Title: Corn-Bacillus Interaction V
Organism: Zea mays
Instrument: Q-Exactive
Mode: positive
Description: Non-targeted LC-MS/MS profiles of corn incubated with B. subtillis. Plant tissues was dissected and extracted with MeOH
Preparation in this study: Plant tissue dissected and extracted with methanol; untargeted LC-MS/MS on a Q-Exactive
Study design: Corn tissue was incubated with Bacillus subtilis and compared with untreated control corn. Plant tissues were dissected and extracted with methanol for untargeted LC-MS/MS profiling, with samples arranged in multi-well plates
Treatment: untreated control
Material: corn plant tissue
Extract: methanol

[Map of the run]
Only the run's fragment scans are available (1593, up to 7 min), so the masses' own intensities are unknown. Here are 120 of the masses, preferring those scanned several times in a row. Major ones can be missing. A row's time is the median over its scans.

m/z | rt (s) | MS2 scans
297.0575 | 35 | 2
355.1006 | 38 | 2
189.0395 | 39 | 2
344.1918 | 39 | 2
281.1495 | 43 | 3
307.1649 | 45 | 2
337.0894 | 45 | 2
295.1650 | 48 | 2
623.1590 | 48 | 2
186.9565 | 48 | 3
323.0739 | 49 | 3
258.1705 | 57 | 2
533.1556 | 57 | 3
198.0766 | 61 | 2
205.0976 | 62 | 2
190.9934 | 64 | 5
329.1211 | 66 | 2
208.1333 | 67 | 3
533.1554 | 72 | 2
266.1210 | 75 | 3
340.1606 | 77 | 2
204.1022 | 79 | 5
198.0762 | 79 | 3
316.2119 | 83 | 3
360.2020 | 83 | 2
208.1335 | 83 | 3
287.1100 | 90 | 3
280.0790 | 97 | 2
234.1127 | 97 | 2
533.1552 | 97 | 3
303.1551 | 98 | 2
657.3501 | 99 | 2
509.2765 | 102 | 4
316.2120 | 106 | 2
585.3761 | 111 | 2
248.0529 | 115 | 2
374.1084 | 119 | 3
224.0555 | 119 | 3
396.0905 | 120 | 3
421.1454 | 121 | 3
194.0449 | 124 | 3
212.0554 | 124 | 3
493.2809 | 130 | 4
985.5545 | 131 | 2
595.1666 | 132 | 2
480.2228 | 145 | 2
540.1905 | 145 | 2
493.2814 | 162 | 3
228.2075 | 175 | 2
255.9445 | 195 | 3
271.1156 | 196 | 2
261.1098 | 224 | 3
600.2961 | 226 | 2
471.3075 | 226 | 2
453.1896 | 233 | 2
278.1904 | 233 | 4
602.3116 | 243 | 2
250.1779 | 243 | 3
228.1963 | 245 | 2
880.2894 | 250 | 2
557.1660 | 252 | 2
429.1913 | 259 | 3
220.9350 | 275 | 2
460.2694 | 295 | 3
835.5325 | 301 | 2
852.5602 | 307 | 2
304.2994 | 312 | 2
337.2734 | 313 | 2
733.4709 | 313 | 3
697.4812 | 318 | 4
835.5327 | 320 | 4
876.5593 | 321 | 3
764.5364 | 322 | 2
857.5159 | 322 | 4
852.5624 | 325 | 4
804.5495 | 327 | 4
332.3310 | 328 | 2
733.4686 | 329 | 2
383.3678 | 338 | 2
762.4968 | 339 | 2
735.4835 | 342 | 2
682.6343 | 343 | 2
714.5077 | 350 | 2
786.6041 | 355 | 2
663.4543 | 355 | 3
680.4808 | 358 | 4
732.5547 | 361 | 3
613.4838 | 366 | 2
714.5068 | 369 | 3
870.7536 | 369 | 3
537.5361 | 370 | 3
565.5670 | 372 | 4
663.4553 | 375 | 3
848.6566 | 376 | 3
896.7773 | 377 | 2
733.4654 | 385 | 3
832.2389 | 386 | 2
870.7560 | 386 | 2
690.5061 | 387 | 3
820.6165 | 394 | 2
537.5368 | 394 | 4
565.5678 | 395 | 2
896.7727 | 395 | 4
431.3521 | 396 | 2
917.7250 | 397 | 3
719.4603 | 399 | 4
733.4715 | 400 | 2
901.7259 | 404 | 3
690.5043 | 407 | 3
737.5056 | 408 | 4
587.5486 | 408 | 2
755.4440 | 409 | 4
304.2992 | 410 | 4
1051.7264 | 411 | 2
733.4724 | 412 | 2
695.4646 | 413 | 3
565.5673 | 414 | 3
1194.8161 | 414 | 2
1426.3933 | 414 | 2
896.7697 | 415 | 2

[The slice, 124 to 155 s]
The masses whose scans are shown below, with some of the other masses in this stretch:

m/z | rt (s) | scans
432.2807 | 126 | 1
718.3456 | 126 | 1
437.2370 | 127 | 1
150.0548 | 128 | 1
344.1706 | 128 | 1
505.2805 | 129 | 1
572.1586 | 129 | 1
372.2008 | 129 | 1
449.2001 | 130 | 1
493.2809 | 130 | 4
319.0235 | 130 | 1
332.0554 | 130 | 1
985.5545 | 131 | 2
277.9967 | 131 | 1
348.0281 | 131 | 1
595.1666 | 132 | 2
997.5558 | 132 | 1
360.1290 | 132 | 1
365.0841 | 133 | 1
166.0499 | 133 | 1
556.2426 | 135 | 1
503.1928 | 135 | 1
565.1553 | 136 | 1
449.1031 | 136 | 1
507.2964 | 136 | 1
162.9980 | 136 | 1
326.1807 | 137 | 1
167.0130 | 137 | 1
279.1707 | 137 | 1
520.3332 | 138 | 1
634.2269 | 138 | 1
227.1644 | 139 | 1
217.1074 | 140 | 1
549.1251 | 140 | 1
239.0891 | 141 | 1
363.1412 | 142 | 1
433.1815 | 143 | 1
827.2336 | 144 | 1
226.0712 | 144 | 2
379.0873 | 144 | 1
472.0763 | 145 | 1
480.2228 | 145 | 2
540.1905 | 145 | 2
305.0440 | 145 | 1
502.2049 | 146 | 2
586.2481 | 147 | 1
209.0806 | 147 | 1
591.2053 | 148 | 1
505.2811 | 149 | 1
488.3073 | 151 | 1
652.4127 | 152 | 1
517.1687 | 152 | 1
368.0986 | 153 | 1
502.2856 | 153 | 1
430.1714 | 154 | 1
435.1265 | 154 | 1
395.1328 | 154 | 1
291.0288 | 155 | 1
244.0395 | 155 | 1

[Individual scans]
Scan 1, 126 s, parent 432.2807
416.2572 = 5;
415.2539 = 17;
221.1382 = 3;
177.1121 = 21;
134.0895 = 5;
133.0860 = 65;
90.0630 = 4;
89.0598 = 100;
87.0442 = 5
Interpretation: [M+NH4]+ of C18H38O10, probably Nonaethylene glycol, OCCOCCOCCOCCOCCOCCOCCOCCOCCO. Class: Organooxygen compounds.
Peak formulas, by exact mass: 415.2539 = C18H39O10+ (loss of NH3); 177.1121 = C8H17O4+ from *CCOCCOCCOCCO; 133.0860 = C6H13O3+ from *CCOCCOCCO; 89.0598 = C4H9O2+ from *CCOCCO; 87.0442 = C4H7O2+
Candidates for C18H38O10 [M+NH4]+, with the chance of each: 88% Nonaethylene glycol, OCCOCCOCCOCCOCCOCCOCCOCCOCCO; 12% none of these

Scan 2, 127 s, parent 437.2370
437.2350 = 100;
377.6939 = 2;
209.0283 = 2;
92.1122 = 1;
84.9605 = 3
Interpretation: Appears at about the same time as scan 1, and together they fit one molecule, C18H38O10, as [M+NH4]+ there and [M+Na]+ here. That would make the ion C18H38NaO10+.

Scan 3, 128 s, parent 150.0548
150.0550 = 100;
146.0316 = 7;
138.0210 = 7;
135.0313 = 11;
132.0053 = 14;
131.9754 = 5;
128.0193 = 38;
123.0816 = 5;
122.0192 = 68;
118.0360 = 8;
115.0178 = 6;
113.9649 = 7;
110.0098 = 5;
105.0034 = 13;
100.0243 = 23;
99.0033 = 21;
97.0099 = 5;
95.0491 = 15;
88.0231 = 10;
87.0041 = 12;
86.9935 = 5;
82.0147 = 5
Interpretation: Best ion formula, uncertain: C8H8NO2+. Some main peaks are unassigned, so the spectrum may be mixed.

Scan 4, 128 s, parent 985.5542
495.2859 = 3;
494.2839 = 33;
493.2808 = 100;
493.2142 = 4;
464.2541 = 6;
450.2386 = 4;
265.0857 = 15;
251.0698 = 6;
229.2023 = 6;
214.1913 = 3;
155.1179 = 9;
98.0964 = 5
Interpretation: Best ion formula, uncertain: C56H73N8O8+.
Peak formulas, by exact mass: 251.0698 = C16H11O3+; 229.2023 = C11H25N4O+; 155.1179 = C8H15N2O+; 98.0964 = C6H12N+

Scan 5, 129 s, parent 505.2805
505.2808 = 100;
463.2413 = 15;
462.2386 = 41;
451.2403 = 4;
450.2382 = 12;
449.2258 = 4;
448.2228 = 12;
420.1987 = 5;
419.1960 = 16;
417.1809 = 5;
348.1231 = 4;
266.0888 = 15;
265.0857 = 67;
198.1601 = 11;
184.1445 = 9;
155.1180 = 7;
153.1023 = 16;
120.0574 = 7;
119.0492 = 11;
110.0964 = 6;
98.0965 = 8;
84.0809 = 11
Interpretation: Best ion formula, uncertain: C29H37N4O4+.
Peak formulas, by exact mass: 505.2808 = C29H37N4O4+ precursor; 462.2386 = C27H32N3O4+ (loss of C2H5N); 450.2382 = C26H32N3O4+ (loss of C3H5N); 448.2228 = C26H30N3O4+ (loss of C3H7N); 419.1960 = C25H27N2O4+ (loss of C4H10N2); 417.1809 = C25H25N2O4+ (loss of C4H12N2); 348.1231 = C21H18NO4+; 265.0857 = C17H13O3+; 198.1601 = C10H20N3O+; 184.1445 = C9H18N3O+; 155.1180 = C8H15N2O+; 153.1023 = C8H13N2O+; 120.0574 = C8H8O+•; 119.0492 = C8H7O+; 110.0964 = C7H12N+; 98.0965 = C6H12N+; 84.0809 = C5H10N+

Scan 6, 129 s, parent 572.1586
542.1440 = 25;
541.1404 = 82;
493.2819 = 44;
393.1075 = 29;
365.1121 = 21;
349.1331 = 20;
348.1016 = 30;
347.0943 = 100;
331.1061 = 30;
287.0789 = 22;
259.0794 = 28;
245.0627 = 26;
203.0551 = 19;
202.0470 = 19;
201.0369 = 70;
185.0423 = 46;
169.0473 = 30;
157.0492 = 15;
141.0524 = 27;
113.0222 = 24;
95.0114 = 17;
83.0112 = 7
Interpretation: Best ion formula, uncertain: C22H31NNaO15+.
Peak formulas, by exact mass: 541.1404 = C21H28NNaO14+•; 365.1121 = C17H19NO8+•; 349.1331 = C11H25O12+; 347.0943 = C12H20NaO10+; 287.0789 = C15H13NO5+•; 259.0794 = C9H16NaO7+; 245.0627 = C8H14NaO7+; 203.0551 = C8H11O6+; 202.0470 = C9H9NNaO3+; 201.0369 = C6H10NaO6+; 185.0423 = C6H10NaO5+; 169.0473 = C6H10NaO4+; 157.0492 = C7H9O4+; 141.0524 = C5H10NaO3+; 95.0114 = C3H4NaO2+; 83.0112 = C2H4NaO2+

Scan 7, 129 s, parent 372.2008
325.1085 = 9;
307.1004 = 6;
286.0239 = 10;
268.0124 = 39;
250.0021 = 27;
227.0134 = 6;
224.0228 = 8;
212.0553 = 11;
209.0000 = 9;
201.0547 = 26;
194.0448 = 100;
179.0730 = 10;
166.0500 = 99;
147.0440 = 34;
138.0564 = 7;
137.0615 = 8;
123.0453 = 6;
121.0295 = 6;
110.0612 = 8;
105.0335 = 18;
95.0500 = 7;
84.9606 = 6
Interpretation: Best ion formula, uncertain: C18H30NO7+.
Peak formulas, by exact mass: 212.0553 = C9H10NO5+; 201.0547 = C12H9O3+; 194.0448 = C9H8NO4+; 166.0500 = C8H8NO3+; 147.0440 = C9H7O2+; 105.0335 = C7H5O+; 95.0500 = C6H7O+

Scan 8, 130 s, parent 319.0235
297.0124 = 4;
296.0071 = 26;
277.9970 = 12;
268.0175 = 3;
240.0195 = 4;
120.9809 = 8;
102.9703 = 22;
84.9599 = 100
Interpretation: Likely calcium adduct ion: CaC12H11N2O6+.

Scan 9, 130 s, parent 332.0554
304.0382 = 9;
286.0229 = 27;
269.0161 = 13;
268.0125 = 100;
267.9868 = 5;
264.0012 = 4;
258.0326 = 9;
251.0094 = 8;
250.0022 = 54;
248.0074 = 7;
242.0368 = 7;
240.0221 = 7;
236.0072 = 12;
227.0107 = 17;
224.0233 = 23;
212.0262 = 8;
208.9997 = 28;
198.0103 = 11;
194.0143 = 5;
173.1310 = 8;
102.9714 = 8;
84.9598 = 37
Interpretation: Reads as metal adduct ion.

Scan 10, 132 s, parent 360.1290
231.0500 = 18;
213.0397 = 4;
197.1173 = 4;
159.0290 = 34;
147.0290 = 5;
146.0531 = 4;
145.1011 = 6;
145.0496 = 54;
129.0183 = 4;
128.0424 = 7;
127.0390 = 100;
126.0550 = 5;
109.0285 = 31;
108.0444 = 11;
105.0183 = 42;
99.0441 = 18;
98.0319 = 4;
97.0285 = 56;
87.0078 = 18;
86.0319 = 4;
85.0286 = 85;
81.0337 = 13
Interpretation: Likely O=C(O)CC(=O)OCC1OC(Oc2ccccc2)C(O)C(O)C1O or a close isomer (C15H18O9, [M+NH4]+).
Peak formulas, by exact mass: 231.0500 = C9H11O7+; 197.1173 = C11H17O3+; 159.0290 = C6H7O5+; 147.0290 = C5H7O5+; 145.1011 = C11H13+; 145.0496 = C6H9O4+; 127.0390 = C6H7O3+; 109.0285 = C6H5O2+; 105.0183 = C3H5O4+; 99.0441 = C5H7O2+; 97.0285 = C5H5O2+; 87.0078 = C3H3O3+; 85.0286 = C4H5O2+; 81.0337 = C5H5O+

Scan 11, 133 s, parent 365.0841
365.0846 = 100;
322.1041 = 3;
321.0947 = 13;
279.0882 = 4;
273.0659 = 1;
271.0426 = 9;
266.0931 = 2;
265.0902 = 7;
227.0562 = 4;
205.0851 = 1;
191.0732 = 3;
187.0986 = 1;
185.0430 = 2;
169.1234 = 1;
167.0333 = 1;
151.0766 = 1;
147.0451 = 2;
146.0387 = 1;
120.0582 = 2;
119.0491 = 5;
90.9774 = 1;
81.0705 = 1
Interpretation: Comes out with scan 10, and together they fit one molecule, C15H18O9, as [M+NH4]+ there and [M+Na]+ here. [M+Na]+ of C15H18O9; a weak lead is O=C(O)CC(=O)OCC1OC(Oc2ccccc2)C(O)C(O)C1O or something close to it.
Peak formulas, by exact mass: 365.0846 = C15H18NaO9+ precursor; 321.0947 = C14H18NaO7+ (loss of CO2); 271.0426 = C9H12NaO8+ (loss of C6H6O); 227.0562 = C10H11O6+; 205.0851 = C12H13O3+; 185.0430 = C6H10NaO5+; 167.0333 = C8H7O4+; 147.0451 = C9H7O2+; 119.0491 = C8H7O+; 81.0705 = C6H9+

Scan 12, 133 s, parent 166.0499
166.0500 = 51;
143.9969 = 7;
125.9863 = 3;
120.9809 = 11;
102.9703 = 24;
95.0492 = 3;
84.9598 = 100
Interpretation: Ion formula C8H8NO3+; adduct and structure open. Possibly formed in the source. Some main peaks are unassigned, so the spectrum may be mixed.

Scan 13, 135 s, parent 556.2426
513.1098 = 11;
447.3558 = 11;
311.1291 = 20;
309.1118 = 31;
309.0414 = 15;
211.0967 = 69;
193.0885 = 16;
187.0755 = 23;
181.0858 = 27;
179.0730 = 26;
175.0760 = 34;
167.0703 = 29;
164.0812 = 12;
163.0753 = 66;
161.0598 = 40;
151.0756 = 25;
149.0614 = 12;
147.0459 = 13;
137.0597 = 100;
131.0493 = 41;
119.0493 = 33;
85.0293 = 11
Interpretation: Best ion formula, uncertain: C26H38NO12+. This scan alone may not settle the call.
Peak formulas, by exact mass: 211.0967 = C11H15O4+; 193.0885 = C14H11N+•; 187.0755 = C12H11O2+; 181.0858 = C10H13O3+; 179.0730 = C13H9N+•; 175.0760 = C11H11O2+; 167.0703 = C9H11O3+; 163.0753 = C10H11O2+; 161.0598 = C10H9O2+; 151.0756 = C9H11O2+; 137.0597 = C8H9O2+; 131.0493 = C9H7O+; 119.0493 = C8H7O+; 85.0293 = C4H5O2+

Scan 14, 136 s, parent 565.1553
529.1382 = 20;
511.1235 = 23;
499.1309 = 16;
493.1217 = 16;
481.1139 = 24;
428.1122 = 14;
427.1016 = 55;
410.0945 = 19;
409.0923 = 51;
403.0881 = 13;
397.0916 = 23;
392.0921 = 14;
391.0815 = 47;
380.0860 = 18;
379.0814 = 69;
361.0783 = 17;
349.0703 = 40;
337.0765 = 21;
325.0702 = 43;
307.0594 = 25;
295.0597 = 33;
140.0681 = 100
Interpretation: Ion formula C26H29O14+; adduct and structure open.

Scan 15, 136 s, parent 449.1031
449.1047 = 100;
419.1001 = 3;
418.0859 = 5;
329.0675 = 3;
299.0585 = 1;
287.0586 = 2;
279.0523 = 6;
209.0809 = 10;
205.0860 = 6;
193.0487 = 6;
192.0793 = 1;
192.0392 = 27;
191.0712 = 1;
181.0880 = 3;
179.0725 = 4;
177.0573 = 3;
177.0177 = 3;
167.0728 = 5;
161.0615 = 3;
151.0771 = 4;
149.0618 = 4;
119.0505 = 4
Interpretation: Formula: undetermined. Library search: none.

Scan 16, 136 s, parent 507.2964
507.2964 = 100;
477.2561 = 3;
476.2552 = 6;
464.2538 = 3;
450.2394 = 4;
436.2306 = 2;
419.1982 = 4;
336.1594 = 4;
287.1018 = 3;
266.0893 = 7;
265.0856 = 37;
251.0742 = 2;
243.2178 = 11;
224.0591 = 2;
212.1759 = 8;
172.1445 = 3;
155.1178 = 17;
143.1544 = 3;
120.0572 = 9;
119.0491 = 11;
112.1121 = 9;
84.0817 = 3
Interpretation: Best ion formula, uncertain: C29H39N4O4+. Another ion of the same compound would help confirm this.
Peak formulas, by exact mass: 507.2964 = C29H39N4O4+ precursor; 476.2552 = C28H34N3O4+ (loss of CH5N); 464.2538 = C27H34N3O4+ (loss of C2H5N); 450.2394 = C26H32N3O4+ (loss of C3H7N); 419.1982 = C25H27N2O4+ (loss of C4H12N2); 336.1594 = C21H22NO3+; 287.1018 = C15H15N2O4+; 265.0856 = C17H13O3+; 243.2178 = C12H27N4O+; 212.1759 = C11H22N3O+; 172.1445 = C8H18N3O+; 155.1178 = C8H15N2O+; 143.1544 = C8H19N2+; 120.0572 = C8H8O+•; 119.0491 = C8H7O+; 112.1121 = C7H14N+; 84.0817 = C5H10N+

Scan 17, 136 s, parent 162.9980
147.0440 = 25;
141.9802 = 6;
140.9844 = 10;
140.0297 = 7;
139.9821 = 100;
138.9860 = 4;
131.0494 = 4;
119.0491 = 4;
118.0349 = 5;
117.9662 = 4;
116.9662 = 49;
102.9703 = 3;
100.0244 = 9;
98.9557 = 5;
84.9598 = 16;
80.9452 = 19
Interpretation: Reads as inorganic or metal-containing ion.

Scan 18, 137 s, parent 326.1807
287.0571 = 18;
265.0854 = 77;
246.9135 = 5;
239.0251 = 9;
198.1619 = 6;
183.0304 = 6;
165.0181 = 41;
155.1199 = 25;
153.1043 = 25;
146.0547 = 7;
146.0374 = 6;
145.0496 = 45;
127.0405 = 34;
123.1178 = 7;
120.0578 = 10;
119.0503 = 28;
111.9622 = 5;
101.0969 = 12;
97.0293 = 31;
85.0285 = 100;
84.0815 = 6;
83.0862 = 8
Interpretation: Ion C13H28NO8+, likely [M+NH4]+ of C13H24O8; structure open. Another ion of the same compound would help confirm this.
Peak formulas, by exact mass: 165.0181 = C8H5O4+; 145.0496 = C6H9O4+; 123.1178 = C9H15+; 101.0969 = C6H13O+; 97.0293 = C5H5O2+; 85.0285 = C4H5O2+; 83.0862 = C6H11+

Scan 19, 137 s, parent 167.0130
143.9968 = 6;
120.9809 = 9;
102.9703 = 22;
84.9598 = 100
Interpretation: Likely calcium adduct ion: CaC5H7N2O2+.

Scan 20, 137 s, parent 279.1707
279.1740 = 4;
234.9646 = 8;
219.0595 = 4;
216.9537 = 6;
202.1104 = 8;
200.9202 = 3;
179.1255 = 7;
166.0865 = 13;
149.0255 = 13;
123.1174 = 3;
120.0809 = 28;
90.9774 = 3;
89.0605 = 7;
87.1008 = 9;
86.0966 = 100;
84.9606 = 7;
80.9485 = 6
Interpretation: Likely H-Leu-Phe-OH, CC(C)CC(N)C(=O)NC(Cc1ccccc1)C(=O)O or a close isomer (C15H22N2O3, [M+H]+). Class: Carboxylic acids and derivatives.
Peak formulas, by exact mass: 166.0865 = C9H12NO2+; 120.0809 = C8H10N+; 86.0966 = C5H12N+
Candidates for C15H22N2O3 [M+H]+, with the chance of each: 49% H-Leu-Phe-OH, CC(C)CC(N)C(=O)NC(Cc1ccccc1)C(=O)O; 6% H-Ile-Phe, CCC(C)C(N)C(=O)NC(Cc1ccccc1)C(=O)O; 45% none of these

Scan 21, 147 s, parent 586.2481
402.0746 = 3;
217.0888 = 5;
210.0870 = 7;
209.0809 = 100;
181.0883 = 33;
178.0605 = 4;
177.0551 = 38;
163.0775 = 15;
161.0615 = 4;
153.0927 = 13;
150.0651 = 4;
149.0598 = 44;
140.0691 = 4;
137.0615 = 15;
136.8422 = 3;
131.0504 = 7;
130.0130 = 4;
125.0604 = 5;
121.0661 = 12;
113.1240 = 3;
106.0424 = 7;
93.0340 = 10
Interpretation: Ion formula C27H40NO13+; adduct and structure open.
Peak formulas, by exact mass: 209.0809 = C11H13O4+; 181.0883 = C13H11N+•; 177.0551 = C10H9O3+; 149.0598 = C9H9O2+; 125.0604 = C7H9O2+; 93.0340 = C6H5O+

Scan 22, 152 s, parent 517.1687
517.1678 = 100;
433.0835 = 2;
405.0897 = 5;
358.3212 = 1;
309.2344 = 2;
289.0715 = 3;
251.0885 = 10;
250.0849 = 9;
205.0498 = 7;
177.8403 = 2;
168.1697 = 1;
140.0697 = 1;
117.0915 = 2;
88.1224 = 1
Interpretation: Ion C24H30NaO11+, likely [M+Na]+ of C24H30O11; structure open.
Peak formulas, by exact mass: 517.1678 = C24H30NaO11+ precursor; 289.0715 = C15H13O6+; 251.0885 = C11H16NaO5+; 250.0849 = C13H14O5+•; 205.0498 = C11H9O4+; 117.0915 = C6H13O2+

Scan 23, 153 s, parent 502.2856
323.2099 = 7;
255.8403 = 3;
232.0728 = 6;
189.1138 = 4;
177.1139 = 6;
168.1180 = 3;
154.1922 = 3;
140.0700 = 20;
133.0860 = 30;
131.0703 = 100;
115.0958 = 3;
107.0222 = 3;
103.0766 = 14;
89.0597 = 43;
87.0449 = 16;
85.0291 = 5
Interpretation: Ion formula C21H44NO12+; adduct and structure open.
Peak formulas, by exact mass: 133.0860 = C6H13O3+; 131.0703 = C6H11O3+; 89.0597 = C4H9O2+; 87.0449 = C4H7O2+; 85.0291 = C4H5O2+

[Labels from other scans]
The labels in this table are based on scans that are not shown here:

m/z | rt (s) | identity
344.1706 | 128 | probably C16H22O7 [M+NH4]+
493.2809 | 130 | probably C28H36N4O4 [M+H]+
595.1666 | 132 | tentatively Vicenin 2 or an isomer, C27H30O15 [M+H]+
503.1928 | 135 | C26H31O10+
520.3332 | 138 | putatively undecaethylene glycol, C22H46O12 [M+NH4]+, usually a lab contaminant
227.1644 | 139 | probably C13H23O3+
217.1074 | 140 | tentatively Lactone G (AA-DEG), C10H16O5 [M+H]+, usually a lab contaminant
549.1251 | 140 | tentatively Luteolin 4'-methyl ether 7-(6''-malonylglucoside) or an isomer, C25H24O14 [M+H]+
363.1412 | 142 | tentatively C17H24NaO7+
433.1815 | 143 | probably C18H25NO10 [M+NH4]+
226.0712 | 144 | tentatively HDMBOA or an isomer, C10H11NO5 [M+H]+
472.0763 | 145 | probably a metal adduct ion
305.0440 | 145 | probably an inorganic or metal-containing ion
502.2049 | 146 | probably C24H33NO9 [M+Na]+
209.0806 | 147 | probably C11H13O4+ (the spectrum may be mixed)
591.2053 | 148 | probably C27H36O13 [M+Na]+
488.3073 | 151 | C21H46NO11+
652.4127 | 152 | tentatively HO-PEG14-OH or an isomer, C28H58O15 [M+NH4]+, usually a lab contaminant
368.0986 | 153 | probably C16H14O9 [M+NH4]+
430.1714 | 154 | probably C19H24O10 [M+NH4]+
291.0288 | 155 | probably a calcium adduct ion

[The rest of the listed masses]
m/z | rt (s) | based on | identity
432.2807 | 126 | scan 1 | likely Nonaethylene glycol, C18H38O10 [M+NH4]+, usually a lab contaminant
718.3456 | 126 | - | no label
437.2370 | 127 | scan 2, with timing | probably [M+Na]+ of the molecule that gives 432.2807 (likely Nonaethylene glycol), usually a lab contaminant
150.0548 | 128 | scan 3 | tentatively C8H8NO2+ (the spectrum may be mixed)
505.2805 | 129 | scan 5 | tentatively C29H37N4O4+
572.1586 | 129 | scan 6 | tentatively C22H31NNaO15+
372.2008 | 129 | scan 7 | tentatively C18H30NO7+
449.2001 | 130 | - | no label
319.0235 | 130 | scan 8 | probably a calcium adduct ion
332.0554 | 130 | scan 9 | probably a metal adduct ion
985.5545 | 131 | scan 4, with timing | probably [2M+H]+ of the molecule that gives 493.2809 (C28H36N4O4)
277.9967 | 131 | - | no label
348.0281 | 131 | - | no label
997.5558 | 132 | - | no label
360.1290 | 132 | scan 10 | likely O=C(O)CC(=O)OCC1OC(Oc2ccccc2)C(O)C(O)C1O or an isomer, C15H18O9 [M+NH4]+
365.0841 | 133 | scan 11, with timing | probably [M+Na]+ of the molecule that gives 360.1290 (likely O=C(O)CC(=O)OCC1OC(Oc2ccccc2)C(O)C(O)C1O or an isomer)
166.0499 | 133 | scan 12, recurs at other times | probably C8H8NO3+ (the spectrum may be mixed) (perhaps background, or a peak's tail)
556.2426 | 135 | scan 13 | tentatively C26H38NO12+
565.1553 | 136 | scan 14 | probably C26H29O14+
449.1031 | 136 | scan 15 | no label
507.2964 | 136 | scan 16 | tentatively C29H39N4O4+
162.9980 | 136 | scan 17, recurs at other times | probably an inorganic or metal-containing ion (perhaps background, or a peak's tail)
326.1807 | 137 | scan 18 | probably C13H24O8 [M+NH4]+
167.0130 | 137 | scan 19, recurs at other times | probably a calcium adduct ion (perhaps background, or a peak's tail)
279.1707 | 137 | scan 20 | likely H-Leu-Phe-OH or an isomer, C15H22N2O3 [M+H]+
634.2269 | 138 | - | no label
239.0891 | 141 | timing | probably [M+Na]+ of the molecule that gives 217.1074 (tentatively Lactone G (AA-DEG)), usually a lab contaminant
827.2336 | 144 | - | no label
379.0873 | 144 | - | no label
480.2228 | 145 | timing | probably [M+H]+ of the molecule that gives 502.2049 (C24H33NO9)
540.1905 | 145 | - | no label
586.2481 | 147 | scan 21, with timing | probably [M+NH4]+ of the molecule that gives 591.2053 (C27H36O13)
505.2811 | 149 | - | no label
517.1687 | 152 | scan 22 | probably C24H30O11 [M+Na]+
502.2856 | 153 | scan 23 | C21H44NO12+
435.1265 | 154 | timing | probably [M+Na]+ of the molecule that gives 430.1714 (C19H24O10)
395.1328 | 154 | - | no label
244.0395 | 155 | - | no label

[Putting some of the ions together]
- At 126 s, 2 masses probably come from one molecule, likely Nonaethylene glycol (C18H38O10), usually a lab contaminant: 432.2807 [M+NH4]+ and 437.2370 [M+Na]+.
- At 130 s, 2 masses probably come from one molecule, C28H36N4O4: 493.2809 [M+H]+ and 985.5545 [2M+H]+.
- At 132 s, 2 masses probably come from one molecule, likely O=C(O)CC(=O)OCC1OC(Oc2ccccc2)C(O)C(O)C1O or an isomer (C15H18O9): 360.1290 [M+NH4]+ and 365.0841 [M+Na]+.
- At 140 s, 2 masses probably come from one molecule, tentatively Lactone G (AA-DEG) (C10H16O5), usually a lab contaminant: 217.1074 [M+H]+ and 239.0891 [M+Na]+.
- At 146 s, 2 masses probably come from one molecule, C24H33NO9: 502.2049 [M+Na]+ and 480.2228 [M+H]+.
- At 148 s, 2 masses probably come from one molecule, C27H36O13: 591.2053 [M+Na]+ and 586.2481 [M+NH4]+.
- At 154 s, 2 masses probably come from one molecule, C19H24O10: 430.1714 [M+NH4]+ and 435.1265 [M+Na]+.